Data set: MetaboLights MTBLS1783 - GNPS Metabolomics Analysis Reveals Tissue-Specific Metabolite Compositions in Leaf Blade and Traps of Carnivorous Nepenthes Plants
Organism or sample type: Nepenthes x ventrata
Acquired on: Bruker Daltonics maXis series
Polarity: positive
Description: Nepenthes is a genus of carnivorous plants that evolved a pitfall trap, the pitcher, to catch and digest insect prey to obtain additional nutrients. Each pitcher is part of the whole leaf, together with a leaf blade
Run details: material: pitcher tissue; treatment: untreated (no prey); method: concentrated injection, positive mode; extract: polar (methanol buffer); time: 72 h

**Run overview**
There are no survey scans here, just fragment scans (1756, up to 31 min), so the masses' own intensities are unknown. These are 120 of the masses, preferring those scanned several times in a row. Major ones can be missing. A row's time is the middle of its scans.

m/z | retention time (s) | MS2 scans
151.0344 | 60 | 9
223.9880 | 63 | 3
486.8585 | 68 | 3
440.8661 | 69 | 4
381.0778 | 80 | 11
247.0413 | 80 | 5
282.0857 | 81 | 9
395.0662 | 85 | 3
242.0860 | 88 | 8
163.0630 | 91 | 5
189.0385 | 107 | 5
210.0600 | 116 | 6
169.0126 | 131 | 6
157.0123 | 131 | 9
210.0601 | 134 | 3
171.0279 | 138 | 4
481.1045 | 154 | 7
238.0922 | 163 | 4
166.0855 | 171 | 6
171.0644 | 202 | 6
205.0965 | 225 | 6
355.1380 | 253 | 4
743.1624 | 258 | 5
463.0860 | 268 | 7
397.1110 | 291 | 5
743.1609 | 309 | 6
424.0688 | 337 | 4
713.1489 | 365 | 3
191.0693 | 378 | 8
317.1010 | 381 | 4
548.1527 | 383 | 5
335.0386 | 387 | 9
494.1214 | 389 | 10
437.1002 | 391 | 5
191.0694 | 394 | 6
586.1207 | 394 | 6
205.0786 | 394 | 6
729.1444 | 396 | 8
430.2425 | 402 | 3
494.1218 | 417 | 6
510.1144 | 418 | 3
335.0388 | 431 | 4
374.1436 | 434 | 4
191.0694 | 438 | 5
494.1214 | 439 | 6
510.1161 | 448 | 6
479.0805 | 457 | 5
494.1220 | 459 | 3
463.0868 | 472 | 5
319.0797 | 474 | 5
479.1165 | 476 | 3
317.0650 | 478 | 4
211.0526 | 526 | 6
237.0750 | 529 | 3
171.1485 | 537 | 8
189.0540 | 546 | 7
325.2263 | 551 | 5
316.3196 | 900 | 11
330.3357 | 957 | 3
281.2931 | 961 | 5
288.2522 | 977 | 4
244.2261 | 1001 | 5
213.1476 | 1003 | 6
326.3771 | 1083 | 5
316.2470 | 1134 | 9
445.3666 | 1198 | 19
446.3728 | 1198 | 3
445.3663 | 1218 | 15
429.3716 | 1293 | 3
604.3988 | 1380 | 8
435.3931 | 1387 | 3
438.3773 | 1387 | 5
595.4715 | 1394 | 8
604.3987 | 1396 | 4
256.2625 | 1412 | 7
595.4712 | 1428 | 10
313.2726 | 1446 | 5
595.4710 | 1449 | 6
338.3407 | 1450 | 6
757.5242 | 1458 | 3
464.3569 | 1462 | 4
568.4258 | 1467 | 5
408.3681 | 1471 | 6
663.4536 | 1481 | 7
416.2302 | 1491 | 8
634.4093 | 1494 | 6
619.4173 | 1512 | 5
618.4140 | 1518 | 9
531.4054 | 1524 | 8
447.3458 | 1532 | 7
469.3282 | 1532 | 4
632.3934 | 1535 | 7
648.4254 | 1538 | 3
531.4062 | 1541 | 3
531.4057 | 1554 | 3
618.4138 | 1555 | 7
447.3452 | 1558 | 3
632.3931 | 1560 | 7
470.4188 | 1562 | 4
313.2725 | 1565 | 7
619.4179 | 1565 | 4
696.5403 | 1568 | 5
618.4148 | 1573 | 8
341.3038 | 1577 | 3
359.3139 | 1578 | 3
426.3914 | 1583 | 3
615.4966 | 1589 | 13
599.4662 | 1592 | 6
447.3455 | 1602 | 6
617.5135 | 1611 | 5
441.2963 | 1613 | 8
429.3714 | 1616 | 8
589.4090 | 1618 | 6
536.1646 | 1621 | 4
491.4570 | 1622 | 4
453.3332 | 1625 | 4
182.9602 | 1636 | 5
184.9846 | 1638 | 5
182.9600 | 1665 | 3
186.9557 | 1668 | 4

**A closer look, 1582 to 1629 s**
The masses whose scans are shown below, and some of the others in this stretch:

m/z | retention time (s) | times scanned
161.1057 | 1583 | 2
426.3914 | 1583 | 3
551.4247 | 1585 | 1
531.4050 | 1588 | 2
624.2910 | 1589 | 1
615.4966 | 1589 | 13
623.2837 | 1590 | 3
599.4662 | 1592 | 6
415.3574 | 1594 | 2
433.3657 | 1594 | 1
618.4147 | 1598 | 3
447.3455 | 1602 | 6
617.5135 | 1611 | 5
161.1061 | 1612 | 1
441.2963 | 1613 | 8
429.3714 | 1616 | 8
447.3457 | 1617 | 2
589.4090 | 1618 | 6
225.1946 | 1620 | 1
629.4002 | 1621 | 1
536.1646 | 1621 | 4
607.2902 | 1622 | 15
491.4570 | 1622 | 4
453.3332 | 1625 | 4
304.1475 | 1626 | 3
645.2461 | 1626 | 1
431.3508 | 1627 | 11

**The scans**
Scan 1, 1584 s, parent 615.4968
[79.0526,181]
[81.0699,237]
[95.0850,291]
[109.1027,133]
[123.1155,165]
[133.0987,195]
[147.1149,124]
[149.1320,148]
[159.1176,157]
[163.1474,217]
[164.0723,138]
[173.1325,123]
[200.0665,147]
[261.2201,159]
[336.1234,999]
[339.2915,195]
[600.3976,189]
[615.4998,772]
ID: Tentative composition C39H67O5+.

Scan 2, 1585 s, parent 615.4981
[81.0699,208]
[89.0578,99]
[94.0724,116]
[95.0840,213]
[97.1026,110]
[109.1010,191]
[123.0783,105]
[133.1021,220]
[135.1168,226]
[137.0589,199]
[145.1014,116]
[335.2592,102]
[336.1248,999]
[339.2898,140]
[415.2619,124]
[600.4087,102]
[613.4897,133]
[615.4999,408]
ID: The ion is C39H67O5+. This scan alone may not settle the call.

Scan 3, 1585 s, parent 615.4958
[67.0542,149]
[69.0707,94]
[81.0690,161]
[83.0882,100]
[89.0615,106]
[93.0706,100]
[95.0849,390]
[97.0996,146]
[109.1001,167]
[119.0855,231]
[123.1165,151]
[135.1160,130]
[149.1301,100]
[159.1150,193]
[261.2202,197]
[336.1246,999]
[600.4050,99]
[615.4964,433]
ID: C39H67O5+; most likely C39H66O5 as [M+H]+. No structure assigned. (p = 0.71).
Annotated peaks:
67.0542 C5H7+
69.0707 C5H9+
81.0690 C6H9+
93.0706 C7H9+
95.0849 C7H11+
109.1001 C8H13+
119.0855 C9H11+
123.1165 C9H15+
135.1160 C10H15+
261.2202 C18H29O+
615.4964 C39H67O5+ (precursor)

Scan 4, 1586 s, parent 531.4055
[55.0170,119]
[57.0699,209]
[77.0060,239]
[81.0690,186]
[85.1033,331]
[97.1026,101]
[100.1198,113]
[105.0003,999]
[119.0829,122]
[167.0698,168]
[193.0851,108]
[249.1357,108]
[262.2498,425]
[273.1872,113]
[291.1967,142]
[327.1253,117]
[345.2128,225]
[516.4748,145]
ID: Likely CCCCCCCCCCCCOC(=O)CCSCCC(=O)OCCCCCCC(O)CCCCC or a close isomer (C30H58O5S, [M+H]+). (p = 0.75). Class: Carboxylic acids and derivatives.
Annotated peaks:
55.0170 C3H3O+
57.0699 C4H9+
77.0060 C2H5OS+
81.0690 C6H9+
105.0003 C3H5O2S+
167.0698 C9H11O3+
193.0851 C11H13O3+
273.1872 C15H29O2S+

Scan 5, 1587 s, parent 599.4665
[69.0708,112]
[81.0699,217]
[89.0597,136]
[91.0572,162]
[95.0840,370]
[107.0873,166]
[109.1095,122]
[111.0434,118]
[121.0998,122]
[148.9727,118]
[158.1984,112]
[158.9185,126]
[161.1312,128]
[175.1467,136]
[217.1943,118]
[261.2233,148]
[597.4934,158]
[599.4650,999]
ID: Tentative composition C38H63O5+. This scan alone may not settle the call.

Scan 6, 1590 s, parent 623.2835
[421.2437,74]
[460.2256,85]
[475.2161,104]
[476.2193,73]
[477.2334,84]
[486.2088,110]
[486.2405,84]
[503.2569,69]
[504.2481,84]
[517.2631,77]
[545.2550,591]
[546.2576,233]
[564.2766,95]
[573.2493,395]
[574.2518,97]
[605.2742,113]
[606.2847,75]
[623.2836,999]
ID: Tentative composition C36H39N4O6+. (p = 0.57).
Annotated peaks:
460.2256 C32H30NO2+
475.2161 C35H27N2+
477.2334 C35H29N2+
504.2481 C29H34N3O5+
545.2550 C34H33N4O3+ (loss of C2H6O3)
573.2493 C35H33N4O4+
605.2742 C36H37N4O5+ (loss of H2O)
606.2847 C36H38N4O5+•
623.2836 C36H39N4O6+ (precursor)

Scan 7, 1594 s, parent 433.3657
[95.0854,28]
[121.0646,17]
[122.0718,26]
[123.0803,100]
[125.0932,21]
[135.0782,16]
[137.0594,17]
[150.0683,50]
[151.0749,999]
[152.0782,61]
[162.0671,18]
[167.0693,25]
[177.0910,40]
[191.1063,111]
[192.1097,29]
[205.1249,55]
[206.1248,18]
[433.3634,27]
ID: C28H49O3+; most likely C28H48O3 as [M+H]+. No structure assigned. (p = 0.95).
Annotated peaks:
123.0803 C8H11O+
151.0749 C9H11O2+
177.0910 C11H13O2+
191.1063 C12H15O2+
433.3634 C28H49O3+ (precursor)

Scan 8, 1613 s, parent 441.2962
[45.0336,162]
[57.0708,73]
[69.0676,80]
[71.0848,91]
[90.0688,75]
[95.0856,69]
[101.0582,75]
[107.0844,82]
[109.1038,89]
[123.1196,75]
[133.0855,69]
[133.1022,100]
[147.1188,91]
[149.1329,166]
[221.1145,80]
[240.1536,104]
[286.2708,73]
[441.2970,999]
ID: Tentatively Maxacalcitol, C=C1C(=CC=C2CCCC3(C)C2CCC3C(C)OCCC(C)(C)O)CC(O)CC1O (C26H42O4, [M+Na]+).

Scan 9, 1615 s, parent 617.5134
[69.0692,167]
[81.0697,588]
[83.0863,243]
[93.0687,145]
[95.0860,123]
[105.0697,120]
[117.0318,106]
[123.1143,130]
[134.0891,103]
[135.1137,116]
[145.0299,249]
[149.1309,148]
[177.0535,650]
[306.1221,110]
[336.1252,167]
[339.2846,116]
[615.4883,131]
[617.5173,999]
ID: By mass alone: 105.0697 C8H9+, 95.0860 C7H11+, 81.0697 C6H9+, 69.0692 C5H9+. No formula scored well. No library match.

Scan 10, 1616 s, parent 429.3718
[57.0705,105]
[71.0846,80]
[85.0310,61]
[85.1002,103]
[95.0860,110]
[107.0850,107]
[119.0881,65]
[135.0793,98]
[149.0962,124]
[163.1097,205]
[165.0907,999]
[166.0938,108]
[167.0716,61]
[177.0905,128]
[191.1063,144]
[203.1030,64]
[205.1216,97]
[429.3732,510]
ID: Tentative composition C29H49O2+. (p = 0.89).
Annotated peaks:
57.0705 C4H9+
71.0846 C5H11+
85.1002 C6H13+
95.0860 C7H11+
107.0850 C8H11+
149.0962 C10H13O+
165.0907 C10H13O2+
177.0905 C11H13O2+
191.1063 C12H15O2+
205.1216 C13H17O2+
429.3732 C29H49O2+ (precursor)

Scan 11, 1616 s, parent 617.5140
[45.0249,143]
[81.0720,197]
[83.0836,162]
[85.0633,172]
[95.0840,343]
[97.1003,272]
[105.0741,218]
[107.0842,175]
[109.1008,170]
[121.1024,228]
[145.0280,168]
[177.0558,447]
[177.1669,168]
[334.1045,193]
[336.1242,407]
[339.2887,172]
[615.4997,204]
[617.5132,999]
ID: Tentative composition C39H69O5+. This scan alone may not settle the call.

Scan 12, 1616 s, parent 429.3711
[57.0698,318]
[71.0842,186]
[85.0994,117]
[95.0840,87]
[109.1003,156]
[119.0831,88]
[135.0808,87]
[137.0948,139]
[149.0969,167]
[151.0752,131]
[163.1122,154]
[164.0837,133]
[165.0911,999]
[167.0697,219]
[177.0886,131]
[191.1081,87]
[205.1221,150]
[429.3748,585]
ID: By mass alone: 165.0911 C10H13O2+, 151.0752 C9H11O2+, 135.0808 C9H11O+, 57.0698 C4H9+. Ranked ion formulas (unconfirmed): C29H49O2+ 0.49. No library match.

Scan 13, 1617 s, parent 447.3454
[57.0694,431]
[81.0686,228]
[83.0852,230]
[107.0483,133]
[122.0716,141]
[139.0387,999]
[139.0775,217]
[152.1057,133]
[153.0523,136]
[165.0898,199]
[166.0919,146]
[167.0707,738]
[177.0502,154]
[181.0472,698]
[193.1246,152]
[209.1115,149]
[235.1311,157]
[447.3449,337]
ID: The ion is C28H47O4+.

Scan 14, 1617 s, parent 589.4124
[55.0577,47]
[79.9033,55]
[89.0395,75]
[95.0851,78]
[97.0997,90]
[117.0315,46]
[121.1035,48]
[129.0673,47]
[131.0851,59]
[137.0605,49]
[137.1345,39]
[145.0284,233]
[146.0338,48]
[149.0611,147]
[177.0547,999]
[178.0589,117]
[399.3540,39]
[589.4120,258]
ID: By mass alone: 131.0851 C10H11+, 95.0851 C7H11+. No formula scored well. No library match.

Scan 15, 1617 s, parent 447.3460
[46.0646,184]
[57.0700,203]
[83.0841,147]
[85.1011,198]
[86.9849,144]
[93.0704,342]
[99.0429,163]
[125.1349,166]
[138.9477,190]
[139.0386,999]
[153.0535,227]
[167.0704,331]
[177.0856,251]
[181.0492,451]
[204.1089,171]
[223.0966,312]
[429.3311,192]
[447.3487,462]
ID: The ion is C28H47O4+. This scan alone may not settle the call.

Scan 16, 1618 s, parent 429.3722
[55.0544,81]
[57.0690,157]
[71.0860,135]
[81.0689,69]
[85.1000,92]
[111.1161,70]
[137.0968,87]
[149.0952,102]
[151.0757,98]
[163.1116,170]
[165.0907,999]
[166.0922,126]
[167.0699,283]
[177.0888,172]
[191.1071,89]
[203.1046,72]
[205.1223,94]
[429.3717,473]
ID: Tentative composition C29H49O2+. (p = 0.52).
Annotated peaks:
55.0544 C4H7+
57.0690 C4H9+
71.0860 C5H11+
81.0689 C6H9+
111.1161 C8H15+
137.0968 C9H13O+
149.0952 C10H13O+
151.0757 C9H11O2+
163.1116 C11H15O+
165.0907 C10H13O2+
191.1071 C12H15O2+
205.1223 C13H17O2+
429.3717 C29H49O2+ (precursor)

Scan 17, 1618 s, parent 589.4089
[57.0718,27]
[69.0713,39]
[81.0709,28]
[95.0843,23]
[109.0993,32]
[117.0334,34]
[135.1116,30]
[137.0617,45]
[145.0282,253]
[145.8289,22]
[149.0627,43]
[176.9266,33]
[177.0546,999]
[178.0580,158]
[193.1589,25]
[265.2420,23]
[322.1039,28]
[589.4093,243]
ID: Tentative composition C35H57O7+. This scan alone may not settle the call. (p = 0.77).
Annotated peaks:
145.0282 C9H5O2+
177.0546 C10H9O3+
589.4093 C35H57O7+ (precursor)
Candidates for C35H56O7 [M+H]+, with the chance of each:
COc1cc(C=CC(=O)OCC2COC(=O)CCCCCCCCCCCCCCCCCCCCCO2)ccc1O (0.35)
not listed (0.65)

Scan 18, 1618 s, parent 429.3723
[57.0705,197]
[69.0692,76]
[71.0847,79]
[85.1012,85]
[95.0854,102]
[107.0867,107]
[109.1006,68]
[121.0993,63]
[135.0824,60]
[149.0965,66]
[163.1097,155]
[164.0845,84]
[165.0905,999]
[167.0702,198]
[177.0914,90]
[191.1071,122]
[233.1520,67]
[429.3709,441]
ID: The ion is C29H49O2+. This scan alone may not settle the call. (p = 0.96).
Annotated peaks:
57.0705 C4H9+
69.0692 C5H9+
71.0847 C5H11+
85.1012 C6H13+
95.0854 C7H11+
109.1006 C8H13+
149.0965 C10H13O+
165.0905 C10H13O2+
177.0914 C11H13O2+
191.1071 C12H15O2+
429.3709 C29H49O2+ (precursor)

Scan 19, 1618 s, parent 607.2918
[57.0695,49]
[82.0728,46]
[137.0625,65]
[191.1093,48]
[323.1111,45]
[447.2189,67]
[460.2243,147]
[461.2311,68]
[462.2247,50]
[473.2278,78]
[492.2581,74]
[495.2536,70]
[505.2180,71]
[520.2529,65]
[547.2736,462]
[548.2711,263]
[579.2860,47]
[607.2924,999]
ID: Losses from the precursor: C2H4O2 to 547.2736. By mass alone: 57.0695 C4H9+. No formula scored well. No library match.

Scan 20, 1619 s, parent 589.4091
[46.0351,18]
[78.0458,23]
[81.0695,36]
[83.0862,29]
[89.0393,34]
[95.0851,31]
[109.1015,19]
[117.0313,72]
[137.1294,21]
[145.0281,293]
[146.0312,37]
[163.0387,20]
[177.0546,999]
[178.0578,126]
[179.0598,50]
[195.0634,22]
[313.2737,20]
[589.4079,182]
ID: Tentative composition C35H57O7+. (p = 0.80).
Annotated peaks:
145.0281 C9H5O2+
177.0546 C10H9O3+
589.4079 C35H57O7+ (precursor)

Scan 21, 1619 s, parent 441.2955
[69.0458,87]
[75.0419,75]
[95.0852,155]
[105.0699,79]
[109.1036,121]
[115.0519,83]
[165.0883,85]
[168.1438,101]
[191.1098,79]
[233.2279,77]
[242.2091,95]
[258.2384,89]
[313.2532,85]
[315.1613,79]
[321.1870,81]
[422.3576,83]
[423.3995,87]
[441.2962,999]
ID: Tentative composition C26H42NaO4+. This scan alone may not settle the call.

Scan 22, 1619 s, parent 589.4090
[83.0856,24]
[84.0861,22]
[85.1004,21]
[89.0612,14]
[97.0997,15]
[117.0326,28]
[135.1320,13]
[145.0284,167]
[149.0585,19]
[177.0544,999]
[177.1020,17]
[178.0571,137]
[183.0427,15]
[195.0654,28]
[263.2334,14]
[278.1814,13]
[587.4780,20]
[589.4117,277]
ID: Tentative composition C35H57O7+. (p = 0.80).
Annotated peaks:
145.0284 C9H5O2+
177.0544 C10H9O3+
589.4117 C35H57O7+ (precursor)

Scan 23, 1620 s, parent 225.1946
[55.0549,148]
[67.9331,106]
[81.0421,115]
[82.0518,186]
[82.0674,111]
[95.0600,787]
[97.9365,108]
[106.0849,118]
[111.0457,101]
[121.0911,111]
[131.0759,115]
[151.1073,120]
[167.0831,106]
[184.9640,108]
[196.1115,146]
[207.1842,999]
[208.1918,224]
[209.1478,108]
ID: The ion is C13H25N2O+. This scan alone may not settle the call.

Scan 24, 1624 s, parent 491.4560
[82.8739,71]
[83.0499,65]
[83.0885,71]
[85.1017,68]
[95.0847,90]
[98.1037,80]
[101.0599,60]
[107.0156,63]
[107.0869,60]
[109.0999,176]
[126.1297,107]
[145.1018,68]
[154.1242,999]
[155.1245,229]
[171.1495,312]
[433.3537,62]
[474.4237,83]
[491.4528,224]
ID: By mass alone: 171.1495 C9H19N2O+, 101.0599 C5H9O2+. No formula scored well. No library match.

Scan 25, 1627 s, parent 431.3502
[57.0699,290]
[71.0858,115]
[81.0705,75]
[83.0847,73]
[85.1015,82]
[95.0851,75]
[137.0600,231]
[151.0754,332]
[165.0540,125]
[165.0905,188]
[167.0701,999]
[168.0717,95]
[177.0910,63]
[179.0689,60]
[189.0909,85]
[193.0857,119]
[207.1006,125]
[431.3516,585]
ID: The ion is C28H47O3+. (p = 0.99).
Annotated peaks:
57.0699 C4H9+
71.0858 C5H11+
81.0705 C6H9+
83.0847 C6H11+
85.1015 C6H13+
95.0851 C7H11+
137.0600 C8H9O2+
151.0754 C9H11O2+
165.0540 C9H9O3+
165.0905 C10H13O2+
167.0701 C9H11O3+
177.0910 C11H13O2+
189.0909 C12H13O2+
193.0857 C11H13O3+
207.1006 C12H15O3+
431.3516 C28H47O3+ (precursor)

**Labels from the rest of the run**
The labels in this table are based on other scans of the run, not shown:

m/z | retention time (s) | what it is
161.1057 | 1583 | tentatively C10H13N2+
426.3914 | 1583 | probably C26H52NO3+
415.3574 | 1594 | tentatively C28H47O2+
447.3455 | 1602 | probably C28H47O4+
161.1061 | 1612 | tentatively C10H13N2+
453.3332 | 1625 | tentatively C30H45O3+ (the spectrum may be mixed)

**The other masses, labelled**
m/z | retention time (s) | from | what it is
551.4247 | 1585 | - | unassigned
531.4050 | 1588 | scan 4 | likely CCCCCCCCCCCCOC(=O)CCSCCC(=O)OCCCCCCC(O)CCCCC or an isomer, C30H58O5S [M+H]+, usually a lab contaminant
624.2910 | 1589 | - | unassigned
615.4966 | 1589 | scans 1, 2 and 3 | probably C39H66O5 [M+H]+
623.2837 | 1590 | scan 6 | tentatively C36H39N4O6+
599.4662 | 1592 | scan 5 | tentatively C38H63O5+
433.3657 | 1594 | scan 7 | probably C28H48O3 [M+H]+
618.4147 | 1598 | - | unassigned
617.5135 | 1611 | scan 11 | tentatively C39H69O5+
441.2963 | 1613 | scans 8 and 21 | tentatively Maxacalcitol, C26H42O4 [M+Na]+
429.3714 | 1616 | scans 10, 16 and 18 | tentatively C29H49O2+
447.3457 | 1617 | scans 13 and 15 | probably C28H47O4+
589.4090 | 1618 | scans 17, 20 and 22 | tentatively C35H57O7+
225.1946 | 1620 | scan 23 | probably C13H25N2O+
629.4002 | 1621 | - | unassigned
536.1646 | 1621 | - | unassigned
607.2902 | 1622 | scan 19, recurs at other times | unassigned (perhaps background, or a peak's tail)
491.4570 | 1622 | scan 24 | unassigned
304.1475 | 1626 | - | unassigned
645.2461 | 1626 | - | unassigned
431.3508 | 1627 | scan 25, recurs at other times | C28H47O3+ (perhaps background, or a peak's tail)